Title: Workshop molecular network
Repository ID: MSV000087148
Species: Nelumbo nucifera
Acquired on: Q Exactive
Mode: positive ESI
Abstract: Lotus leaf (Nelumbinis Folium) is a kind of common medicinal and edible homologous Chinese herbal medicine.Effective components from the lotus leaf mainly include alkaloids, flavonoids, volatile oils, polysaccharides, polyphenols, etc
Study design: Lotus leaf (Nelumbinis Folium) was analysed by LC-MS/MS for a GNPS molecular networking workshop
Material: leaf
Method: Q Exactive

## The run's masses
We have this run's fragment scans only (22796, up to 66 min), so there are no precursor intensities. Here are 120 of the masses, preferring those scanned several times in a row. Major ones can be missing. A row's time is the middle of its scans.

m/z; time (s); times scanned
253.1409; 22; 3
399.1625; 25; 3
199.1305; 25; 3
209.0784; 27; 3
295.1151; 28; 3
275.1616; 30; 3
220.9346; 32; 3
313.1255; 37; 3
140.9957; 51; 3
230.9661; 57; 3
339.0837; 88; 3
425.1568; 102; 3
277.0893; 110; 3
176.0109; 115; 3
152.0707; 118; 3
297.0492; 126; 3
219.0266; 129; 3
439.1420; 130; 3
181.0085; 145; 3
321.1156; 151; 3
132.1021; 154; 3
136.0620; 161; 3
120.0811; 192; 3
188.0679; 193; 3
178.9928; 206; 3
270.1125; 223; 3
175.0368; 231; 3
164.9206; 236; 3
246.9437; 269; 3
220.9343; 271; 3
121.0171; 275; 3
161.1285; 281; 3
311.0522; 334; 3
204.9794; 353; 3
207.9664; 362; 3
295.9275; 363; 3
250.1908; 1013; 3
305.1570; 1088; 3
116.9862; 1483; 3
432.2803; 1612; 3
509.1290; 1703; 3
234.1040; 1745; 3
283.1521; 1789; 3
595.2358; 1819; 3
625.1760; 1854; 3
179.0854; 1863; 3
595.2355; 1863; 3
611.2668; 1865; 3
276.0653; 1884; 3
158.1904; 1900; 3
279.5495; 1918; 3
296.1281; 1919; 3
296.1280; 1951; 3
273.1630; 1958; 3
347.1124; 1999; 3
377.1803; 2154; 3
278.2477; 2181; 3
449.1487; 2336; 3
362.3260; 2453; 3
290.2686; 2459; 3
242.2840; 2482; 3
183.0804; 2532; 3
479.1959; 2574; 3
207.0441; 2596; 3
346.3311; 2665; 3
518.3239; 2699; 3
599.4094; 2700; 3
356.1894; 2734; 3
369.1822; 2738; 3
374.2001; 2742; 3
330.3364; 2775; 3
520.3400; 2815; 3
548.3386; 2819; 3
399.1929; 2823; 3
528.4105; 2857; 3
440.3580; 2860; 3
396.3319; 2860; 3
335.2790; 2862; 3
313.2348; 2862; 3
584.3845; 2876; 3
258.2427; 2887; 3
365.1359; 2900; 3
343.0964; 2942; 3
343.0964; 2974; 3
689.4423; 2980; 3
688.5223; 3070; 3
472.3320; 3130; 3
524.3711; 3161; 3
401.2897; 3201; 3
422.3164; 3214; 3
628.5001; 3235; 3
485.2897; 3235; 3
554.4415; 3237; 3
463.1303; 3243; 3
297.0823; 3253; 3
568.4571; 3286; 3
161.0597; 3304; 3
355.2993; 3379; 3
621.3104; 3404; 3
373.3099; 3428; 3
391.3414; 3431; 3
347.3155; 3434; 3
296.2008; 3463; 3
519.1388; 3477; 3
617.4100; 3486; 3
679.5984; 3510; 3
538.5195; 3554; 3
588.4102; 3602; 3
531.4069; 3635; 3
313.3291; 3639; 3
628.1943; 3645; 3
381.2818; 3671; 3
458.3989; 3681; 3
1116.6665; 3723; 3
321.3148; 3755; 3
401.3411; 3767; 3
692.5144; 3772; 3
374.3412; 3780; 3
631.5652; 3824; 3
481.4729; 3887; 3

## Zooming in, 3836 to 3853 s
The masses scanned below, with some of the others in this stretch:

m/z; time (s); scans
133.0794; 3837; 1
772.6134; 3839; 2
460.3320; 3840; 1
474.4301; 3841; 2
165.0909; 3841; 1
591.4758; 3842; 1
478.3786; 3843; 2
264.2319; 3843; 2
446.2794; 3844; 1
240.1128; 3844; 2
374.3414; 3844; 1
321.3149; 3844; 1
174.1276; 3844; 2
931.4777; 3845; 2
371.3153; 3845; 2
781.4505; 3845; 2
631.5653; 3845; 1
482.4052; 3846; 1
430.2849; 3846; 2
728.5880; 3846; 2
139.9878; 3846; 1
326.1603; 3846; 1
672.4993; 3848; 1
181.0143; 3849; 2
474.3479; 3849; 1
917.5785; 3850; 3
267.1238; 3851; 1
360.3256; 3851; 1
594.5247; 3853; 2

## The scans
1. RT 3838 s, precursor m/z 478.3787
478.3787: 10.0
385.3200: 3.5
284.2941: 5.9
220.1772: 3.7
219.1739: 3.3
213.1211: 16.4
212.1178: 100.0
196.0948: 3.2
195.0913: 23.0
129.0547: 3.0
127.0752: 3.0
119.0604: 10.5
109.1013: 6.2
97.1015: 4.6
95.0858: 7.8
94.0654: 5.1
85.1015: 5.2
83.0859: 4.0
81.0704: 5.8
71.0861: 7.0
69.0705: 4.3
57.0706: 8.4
Ion C31H48N3O+, likely [M+H]+ of C31H47N3O; structure open. Confidence 0.90. Likely class: Benzene and substituted derivatives.
Candidates for C31H47N3O [M+H]+, with the chance of each: CCCCCCCCCCCCCCCCCC(=O)NC(=Nc1ccccc1)Nc1ccccc1 (in silico) (0.20) | not listed (0.80)
Peaks: 478.3787 C31H48N3O+ (precursor) | 284.2941 C18H38NO+ | 212.1178 C13H14N3+ | 195.0913 C13H11N2+ | 119.0604 C7H7N2+ | 109.1013 C8H13+ | 97.1015 C7H13+ | 95.0858 C7H11+ | 94.0654 C6H8N+ | 85.1015 C6H13+ | 81.0704 C6H9+ | 71.0861 C5H11+ | 69.0705 C5H9+ | 57.0706 C4H9+

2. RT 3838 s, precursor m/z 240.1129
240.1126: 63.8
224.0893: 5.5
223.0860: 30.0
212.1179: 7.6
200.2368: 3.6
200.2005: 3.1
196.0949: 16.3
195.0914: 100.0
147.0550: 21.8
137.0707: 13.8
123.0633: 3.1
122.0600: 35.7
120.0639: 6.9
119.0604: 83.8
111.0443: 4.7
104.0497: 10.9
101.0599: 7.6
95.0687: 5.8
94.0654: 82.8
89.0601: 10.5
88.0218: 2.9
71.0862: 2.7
The ion is C14H14N3O+. Confidence 0.99.
Peaks: 240.1126 C14H14N3O+ (precursor) | 223.0860 C14H11N2O+ (loss of NH3) | 212.1179 C13H14N3+ (loss of CO) | 195.0914 C13H11N2+ (loss of CH3NO) | 147.0550 C8H7N2O+ (loss of C6H7N) | 137.0707 C7H9N2O+ | 122.0600 C7H8NO+ | 119.0604 C7H7N2+ | 104.0497 C7H6N+ | 94.0654 C6H8N+

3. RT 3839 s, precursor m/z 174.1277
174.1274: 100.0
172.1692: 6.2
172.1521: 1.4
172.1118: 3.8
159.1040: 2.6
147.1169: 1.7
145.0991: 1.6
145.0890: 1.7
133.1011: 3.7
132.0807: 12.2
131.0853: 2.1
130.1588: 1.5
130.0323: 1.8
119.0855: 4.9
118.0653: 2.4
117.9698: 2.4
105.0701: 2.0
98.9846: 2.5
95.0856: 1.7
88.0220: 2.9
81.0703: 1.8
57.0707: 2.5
The ion is C12H16N+. Confidence 0.99.
Peaks: 174.1274 C12H16N+ (precursor) | 159.1040 C11H13N+• | 147.1169 C11H15+ (loss of HCN) | 145.0890 C10H11N+• | 133.1011 C10H13+ (loss of C2H3N) | 132.0807 C9H10N+ (loss of C3H6) | 131.0853 C10H11+ (loss of C2H5N) | 119.0855 C9H11+ (loss of C3H5N) | 118.0653 C8H8N+ (loss of C4H8) | 105.0701 C8H9+ (loss of C4H7N) | 95.0856 C7H11+ (loss of C5H5N) | 81.0703 C6H9+ (loss of C6H7N) | 57.0707 C4H9+

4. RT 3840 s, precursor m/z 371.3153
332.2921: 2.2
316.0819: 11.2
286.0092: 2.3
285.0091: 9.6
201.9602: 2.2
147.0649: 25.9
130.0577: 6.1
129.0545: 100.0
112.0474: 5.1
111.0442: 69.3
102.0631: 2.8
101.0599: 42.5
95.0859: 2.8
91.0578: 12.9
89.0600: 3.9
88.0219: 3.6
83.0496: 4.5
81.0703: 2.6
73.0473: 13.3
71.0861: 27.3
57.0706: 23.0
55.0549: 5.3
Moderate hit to Di(2-ethylhexyl) adipate, CCCCC(CC)COC(=O)CCCCC(=O)OCC(CC)CCCC; C22H42O4 as [M+H]+. The formula is firmer than the structure.
Peaks: 147.0649 C6H11O4+ | 129.0545 C6H9O3+ | 111.0442 C6H7O2+ | 101.0599 C5H9O2+ | 83.0496 C5H7O+ | 71.0861 C5H11+ | 57.0706 C4H9+ | 55.0549 C4H7+

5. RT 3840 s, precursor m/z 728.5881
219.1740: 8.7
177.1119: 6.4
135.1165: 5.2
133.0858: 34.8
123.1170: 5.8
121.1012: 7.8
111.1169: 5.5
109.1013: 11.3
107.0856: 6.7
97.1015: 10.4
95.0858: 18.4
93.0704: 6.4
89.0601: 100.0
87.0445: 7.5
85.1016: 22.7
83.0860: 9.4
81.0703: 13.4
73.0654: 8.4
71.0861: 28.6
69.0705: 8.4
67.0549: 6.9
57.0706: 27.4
Tentatively CCCCCCCCCCCCCCCCCCOCCOCCOCCOCCOCCOCCOCCOCCOCCOCCO or a related isomer (C38H78O11, [M+NH4]+). Confidence 0.66.
Peaks: 219.1740 C15H23O+ | 135.1165 C10H15+ | 123.1170 C9H15+ | 121.1012 C9H13+ | 111.1169 C8H15+ | 109.1013 C8H13+ | 107.0856 C8H11+ | 97.1015 C7H13+ | 95.0858 C7H11+ | 93.0704 C7H9+ | 87.0445 C4H7O2+ | 85.1016 C6H13+ | 83.0860 C6H11+ | 81.0703 C6H9+ | 73.0654 C4H9O+ | 71.0861 C5H11+ | 69.0705 C5H9+ | 67.0549 C5H7+ | 57.0706 C4H9+

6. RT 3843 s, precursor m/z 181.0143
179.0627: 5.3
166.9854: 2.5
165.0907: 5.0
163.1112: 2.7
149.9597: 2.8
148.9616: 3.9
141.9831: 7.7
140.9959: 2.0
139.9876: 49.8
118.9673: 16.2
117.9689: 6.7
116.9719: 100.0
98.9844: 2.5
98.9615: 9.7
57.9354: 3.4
Likely inorganic or metal-containing ion. Confidence 0.80.

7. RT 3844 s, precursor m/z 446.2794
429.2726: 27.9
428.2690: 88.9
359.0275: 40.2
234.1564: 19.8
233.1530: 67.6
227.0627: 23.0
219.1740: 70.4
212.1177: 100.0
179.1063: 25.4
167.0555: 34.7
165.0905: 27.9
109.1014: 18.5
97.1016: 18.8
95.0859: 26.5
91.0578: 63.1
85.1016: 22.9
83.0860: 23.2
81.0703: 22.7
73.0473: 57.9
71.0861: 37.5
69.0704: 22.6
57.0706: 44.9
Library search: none. Formula: undetermined. Neutral losses: H2O to 428.2690. Low-mass fragments fit 109.1014 C8H13+, 97.1016 C7H13+, 95.0859 C7H11+, 85.1016 C6H13+, 83.0860 C6H11+, 81.0703 C6H9+, 71.0861 C5H11+, 69.0704 C5H9+.

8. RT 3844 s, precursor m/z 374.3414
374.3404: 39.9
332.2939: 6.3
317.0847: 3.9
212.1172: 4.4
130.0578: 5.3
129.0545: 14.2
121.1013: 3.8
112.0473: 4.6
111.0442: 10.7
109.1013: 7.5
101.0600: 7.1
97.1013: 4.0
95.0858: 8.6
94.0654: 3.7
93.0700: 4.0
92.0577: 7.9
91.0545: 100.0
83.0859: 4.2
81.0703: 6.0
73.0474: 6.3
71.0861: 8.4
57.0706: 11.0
The ion is C25H44NO+. Confidence 0.99.
Peaks: 374.3404 C25H44NO+ (precursor) | 109.1013 C8H13+ | 95.0858 C7H11+ | 91.0545 C7H7+ | 83.0859 C6H11+ | 81.0703 C6H9+ | 71.0861 C5H11+ | 57.0706 C4H9+

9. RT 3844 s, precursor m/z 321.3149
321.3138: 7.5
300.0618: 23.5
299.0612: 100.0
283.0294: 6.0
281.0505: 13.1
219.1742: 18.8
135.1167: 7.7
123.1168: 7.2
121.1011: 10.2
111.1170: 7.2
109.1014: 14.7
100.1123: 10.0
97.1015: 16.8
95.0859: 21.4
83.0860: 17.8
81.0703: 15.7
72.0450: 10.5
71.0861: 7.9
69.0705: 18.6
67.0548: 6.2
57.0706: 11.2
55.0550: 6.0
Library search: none. Formula: undetermined. Low-mass fragments fit 135.1167 C10H15+, 123.1168 C9H15+, 121.1011 C9H13+, 111.1170 C8H15+, 109.1014 C8H13+, 100.1123 C6H14N+, 97.1015 C7H13+, 95.0859 C7H11+, 83.0860 C6H11+, 81.0703 C6H9+, 71.0861 C5H11+, 69.0705 C5H9+, 67.0548 C5H7+.

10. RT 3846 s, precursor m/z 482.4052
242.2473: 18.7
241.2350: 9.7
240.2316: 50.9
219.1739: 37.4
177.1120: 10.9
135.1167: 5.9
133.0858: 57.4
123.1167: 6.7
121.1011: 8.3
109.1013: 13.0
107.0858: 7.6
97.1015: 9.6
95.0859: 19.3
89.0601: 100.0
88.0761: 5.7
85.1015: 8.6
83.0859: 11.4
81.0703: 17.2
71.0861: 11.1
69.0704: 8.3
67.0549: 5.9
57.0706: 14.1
Ion formula probably C25H56NO7+. The call may need more than this one scan. Confidence 0.63.
Peaks: 242.2473 C15H32NO+ | 240.2316 C15H30NO+ | 219.1739 C15H23O+ | 135.1167 C10H15+ | 123.1167 C9H15+ | 121.1011 C9H13+ | 109.1013 C8H13+ | 107.0858 C8H11+ | 97.1015 C7H13+ | 95.0859 C7H11+ | 85.1015 C6H13+ | 83.0859 C6H11+ | 81.0703 C6H9+ | 71.0861 C5H11+ | 69.0704 C5H9+ | 67.0549 C5H7+ | 57.0706 C4H9+

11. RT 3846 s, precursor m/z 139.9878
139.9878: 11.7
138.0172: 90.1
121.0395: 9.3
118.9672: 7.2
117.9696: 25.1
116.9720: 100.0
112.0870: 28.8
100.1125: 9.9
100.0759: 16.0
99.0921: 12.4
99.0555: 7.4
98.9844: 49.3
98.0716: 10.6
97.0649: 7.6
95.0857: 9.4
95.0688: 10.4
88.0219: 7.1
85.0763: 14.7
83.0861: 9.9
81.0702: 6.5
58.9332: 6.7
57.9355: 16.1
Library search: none. Formula: undetermined.

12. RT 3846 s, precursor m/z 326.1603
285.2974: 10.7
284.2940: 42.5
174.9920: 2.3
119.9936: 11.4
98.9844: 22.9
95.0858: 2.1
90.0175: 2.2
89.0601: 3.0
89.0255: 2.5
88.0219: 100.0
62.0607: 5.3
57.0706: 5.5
Ion C17H28NOS2+, likely [M+H]+ of C17H27NOS2; structure open. Confidence 0.89.
Candidates for C17H27NOS2 [M+H]+, with the chance of each: CN(C)C(=S)Sc1cc(C(C)(C)C)c(O)c(C(C)(C)C)c1 (0.59) | not listed (0.41)
Peaks: 119.9936 C3H6NS2+ | 88.0219 C3H6NS+ | 62.0607 C2H8NO+ | 57.0706 C4H9+

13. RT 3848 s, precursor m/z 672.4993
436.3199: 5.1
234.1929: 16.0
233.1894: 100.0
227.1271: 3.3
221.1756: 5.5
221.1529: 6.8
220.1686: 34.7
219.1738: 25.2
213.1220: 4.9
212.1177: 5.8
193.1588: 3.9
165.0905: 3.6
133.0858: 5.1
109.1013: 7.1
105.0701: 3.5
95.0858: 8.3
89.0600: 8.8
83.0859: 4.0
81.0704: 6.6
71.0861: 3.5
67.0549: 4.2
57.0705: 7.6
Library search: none. Formula: undetermined. Low-mass fragments fit 133.0858 C6H13O3+, 109.1013 C8H13+, 95.0858 C7H11+, 89.0600 C4H9O2+, 81.0704 C6H9+.

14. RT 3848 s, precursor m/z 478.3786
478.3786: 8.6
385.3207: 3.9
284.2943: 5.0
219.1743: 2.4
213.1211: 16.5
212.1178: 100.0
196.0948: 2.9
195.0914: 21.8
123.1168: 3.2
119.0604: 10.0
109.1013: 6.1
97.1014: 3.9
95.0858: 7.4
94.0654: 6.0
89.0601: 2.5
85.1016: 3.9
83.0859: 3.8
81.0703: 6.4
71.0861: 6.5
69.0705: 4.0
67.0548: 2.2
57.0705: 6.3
Ion C31H48N3O+, likely [M+H]+ of C31H47N3O; structure open. Confidence 0.91.
Candidates for C31H47N3O [M+H]+, with the chance of each: CCCCCCCCCCCCCCCCCC(=O)NC(=Nc1ccccc1)Nc1ccccc1 (in silico) (0.20) | not listed (0.80)
Peaks: 478.3786 C31H48N3O+ (precursor) | 284.2943 C18H38NO+ | 212.1178 C13H14N3+ | 195.0914 C13H11N2+ | 119.0604 C7H7N2+ | 109.1013 C8H13+ | 95.0858 C7H11+ | 94.0654 C6H8N+ | 81.0703 C6H9+ | 71.0861 C5H11+ | 57.0705 C4H9+

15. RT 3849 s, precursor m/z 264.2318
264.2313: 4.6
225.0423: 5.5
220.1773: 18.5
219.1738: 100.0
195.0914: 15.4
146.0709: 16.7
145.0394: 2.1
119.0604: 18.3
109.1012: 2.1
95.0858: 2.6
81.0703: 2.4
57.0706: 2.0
Ion formula probably C17H30NO+. Confidence 0.75.
Peaks: 264.2313 C17H30NO+ (precursor) | 219.1738 C15H23O+ (loss of C2H7N)

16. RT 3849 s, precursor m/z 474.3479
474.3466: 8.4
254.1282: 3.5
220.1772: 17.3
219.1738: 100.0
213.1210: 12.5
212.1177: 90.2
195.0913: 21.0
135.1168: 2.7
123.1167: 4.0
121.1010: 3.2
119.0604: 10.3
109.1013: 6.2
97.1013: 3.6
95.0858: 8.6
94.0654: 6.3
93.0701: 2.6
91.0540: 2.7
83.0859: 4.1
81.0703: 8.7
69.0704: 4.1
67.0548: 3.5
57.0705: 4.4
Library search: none. Formula: undetermined. Low-mass fragments fit 119.0604 C7H7N2+, 109.1013 C8H13+, 95.0858 C7H11+, 94.0654 C6H8N+, 81.0703 C6H9+.

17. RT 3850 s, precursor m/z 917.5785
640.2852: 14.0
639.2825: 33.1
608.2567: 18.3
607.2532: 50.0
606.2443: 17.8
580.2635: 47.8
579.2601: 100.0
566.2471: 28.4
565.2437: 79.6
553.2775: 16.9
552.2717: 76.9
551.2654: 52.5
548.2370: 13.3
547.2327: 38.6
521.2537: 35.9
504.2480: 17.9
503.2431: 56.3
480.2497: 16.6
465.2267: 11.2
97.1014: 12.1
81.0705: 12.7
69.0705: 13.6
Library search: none. Formula: undetermined. Low-mass fragments fit 97.1014 C7H13+, 81.0705 C6H9+.

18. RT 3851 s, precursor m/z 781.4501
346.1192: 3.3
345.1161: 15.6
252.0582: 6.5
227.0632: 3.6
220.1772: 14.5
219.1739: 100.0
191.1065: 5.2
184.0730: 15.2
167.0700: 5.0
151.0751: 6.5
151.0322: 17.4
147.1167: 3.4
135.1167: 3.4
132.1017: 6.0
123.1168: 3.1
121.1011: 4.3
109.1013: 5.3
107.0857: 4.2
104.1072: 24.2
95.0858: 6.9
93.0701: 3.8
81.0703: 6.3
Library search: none. Formula: undetermined. Low-mass fragments fit 132.1017 C6H14NO2+, 109.1013 C8H13+, 104.1072 C5H14NO+, 95.0858 C7H11+, 81.0703 C6H9+.

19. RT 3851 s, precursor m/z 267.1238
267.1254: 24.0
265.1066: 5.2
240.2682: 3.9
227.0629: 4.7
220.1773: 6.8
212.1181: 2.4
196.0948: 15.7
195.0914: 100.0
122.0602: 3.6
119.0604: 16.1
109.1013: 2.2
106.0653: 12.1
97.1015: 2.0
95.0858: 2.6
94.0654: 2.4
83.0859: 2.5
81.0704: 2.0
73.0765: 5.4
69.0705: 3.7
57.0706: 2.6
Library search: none. Candidate ion formulas, none certain: C15H15N4O+ 0.90. The first would be C15H14N4O as [M+H]+. If C15H15N4O+: fragment formulas: 195.0914 C13H11N2+, 119.0604 C7H7N2+, 106.0653 C7H8N+, 73.0765 C3H9N2+.

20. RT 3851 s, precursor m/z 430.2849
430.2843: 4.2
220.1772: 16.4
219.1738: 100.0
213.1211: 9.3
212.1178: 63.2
Ion formula probably C28H36N3O+. Confidence 0.63.
Candidates for C28H35N3O [M+H]+, with the chance of each: CC(C)(C)c1cc(CNC(=Nc2ccccc2)Nc2ccccc2)cc(C(C)(C)C)c1O (in silico) (0.13) | not listed (0.87)
Peaks: 430.2843 C28H36N3O+ (precursor) | 219.1738 C15H23O+ | 212.1178 C13H14N3+

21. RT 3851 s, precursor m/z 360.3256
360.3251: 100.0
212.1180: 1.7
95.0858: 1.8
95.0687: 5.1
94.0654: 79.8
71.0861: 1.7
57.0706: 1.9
Ion C24H42NO+, likely [M+H]+ of C24H41NO; structure open. Confidence 0.86.
Candidates for C24H41NO [M+H]+, with the chance of each: N-phenyloctadecanamide, CCCCCCCCCCCCCCCCCC(=O)Nc1ccccc1 (0.18) | not listed (0.82)
Peaks: 360.3251 C24H42NO+ (precursor) | 94.0654 C6H8N+

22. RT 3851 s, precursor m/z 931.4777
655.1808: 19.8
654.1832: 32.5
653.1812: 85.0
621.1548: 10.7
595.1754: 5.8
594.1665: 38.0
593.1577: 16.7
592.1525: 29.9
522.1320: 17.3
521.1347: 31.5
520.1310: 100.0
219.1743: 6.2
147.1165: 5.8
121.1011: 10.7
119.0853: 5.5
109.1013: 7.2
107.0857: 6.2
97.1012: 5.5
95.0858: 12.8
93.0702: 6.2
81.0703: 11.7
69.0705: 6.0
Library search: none. Formula: undetermined. Low-mass fragments fit 147.1165 C11H15+, 121.1011 C9H13+, 119.0853 C9H11+, 109.1013 C8H13+, 107.0857 C8H11+, 97.1012 C7H13+, 95.0858 C7H11+, 93.0702 C7H9+, 81.0703 C6H9+.

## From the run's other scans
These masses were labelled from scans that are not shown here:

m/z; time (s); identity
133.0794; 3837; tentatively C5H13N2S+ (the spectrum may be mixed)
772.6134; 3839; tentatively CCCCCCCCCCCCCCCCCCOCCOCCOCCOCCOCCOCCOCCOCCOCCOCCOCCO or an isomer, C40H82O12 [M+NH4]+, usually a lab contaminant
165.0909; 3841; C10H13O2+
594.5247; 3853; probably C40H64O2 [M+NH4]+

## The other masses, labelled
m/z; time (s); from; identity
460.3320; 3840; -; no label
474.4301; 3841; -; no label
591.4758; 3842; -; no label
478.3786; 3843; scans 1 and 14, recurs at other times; probably C31H47N3O [M+H]+ (perhaps background, or a peak's tail)
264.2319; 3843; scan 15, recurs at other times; tentatively C17H30NO+ (perhaps background, or a peak's tail)
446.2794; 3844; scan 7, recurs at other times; no label (perhaps background, or a peak's tail)
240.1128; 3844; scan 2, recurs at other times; C14H14N3O+ (perhaps background, or a peak's tail)
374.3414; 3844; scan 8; C25H44NO+
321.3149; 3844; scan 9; no label
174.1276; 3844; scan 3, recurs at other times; C12H16N+ (perhaps background, or a peak's tail)
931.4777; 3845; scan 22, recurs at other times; no label (perhaps background, or a peak's tail)
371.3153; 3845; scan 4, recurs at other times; tentatively Di(2-ethylhexyl) adipate or an isomer, C22H42O4 [M+H]+, usually a lab contaminant (perhaps background, or a peak's tail)
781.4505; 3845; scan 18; no label
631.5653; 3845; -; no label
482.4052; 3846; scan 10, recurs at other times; tentatively C25H56NO7+ (perhaps background, or a peak's tail)
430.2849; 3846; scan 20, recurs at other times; tentatively C28H36N3O+ (perhaps background, or a peak's tail)
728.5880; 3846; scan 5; tentatively CCCCCCCCCCCCCCCCCCOCCOCCOCCOCCOCCOCCOCCOCCOCCOCCO or an isomer, C38H78O11 [M+NH4]+, usually a lab contaminant
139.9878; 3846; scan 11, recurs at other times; no label (perhaps background, or a peak's tail)
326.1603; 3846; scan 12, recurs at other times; probably C17H27NOS2 [M+H]+ (perhaps background, or a peak's tail)
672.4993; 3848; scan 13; no label
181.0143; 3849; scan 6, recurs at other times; probably an inorganic or metal-containing ion (perhaps background, or a peak's tail)
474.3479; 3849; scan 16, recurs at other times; no label (perhaps background, or a peak's tail)
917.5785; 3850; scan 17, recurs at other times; no label (perhaps background, or a peak's tail)
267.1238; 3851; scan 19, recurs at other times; no label (perhaps background, or a peak's tail)
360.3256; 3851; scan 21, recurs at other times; probably C24H41NO [M+H]+ (perhaps background, or a peak's tail)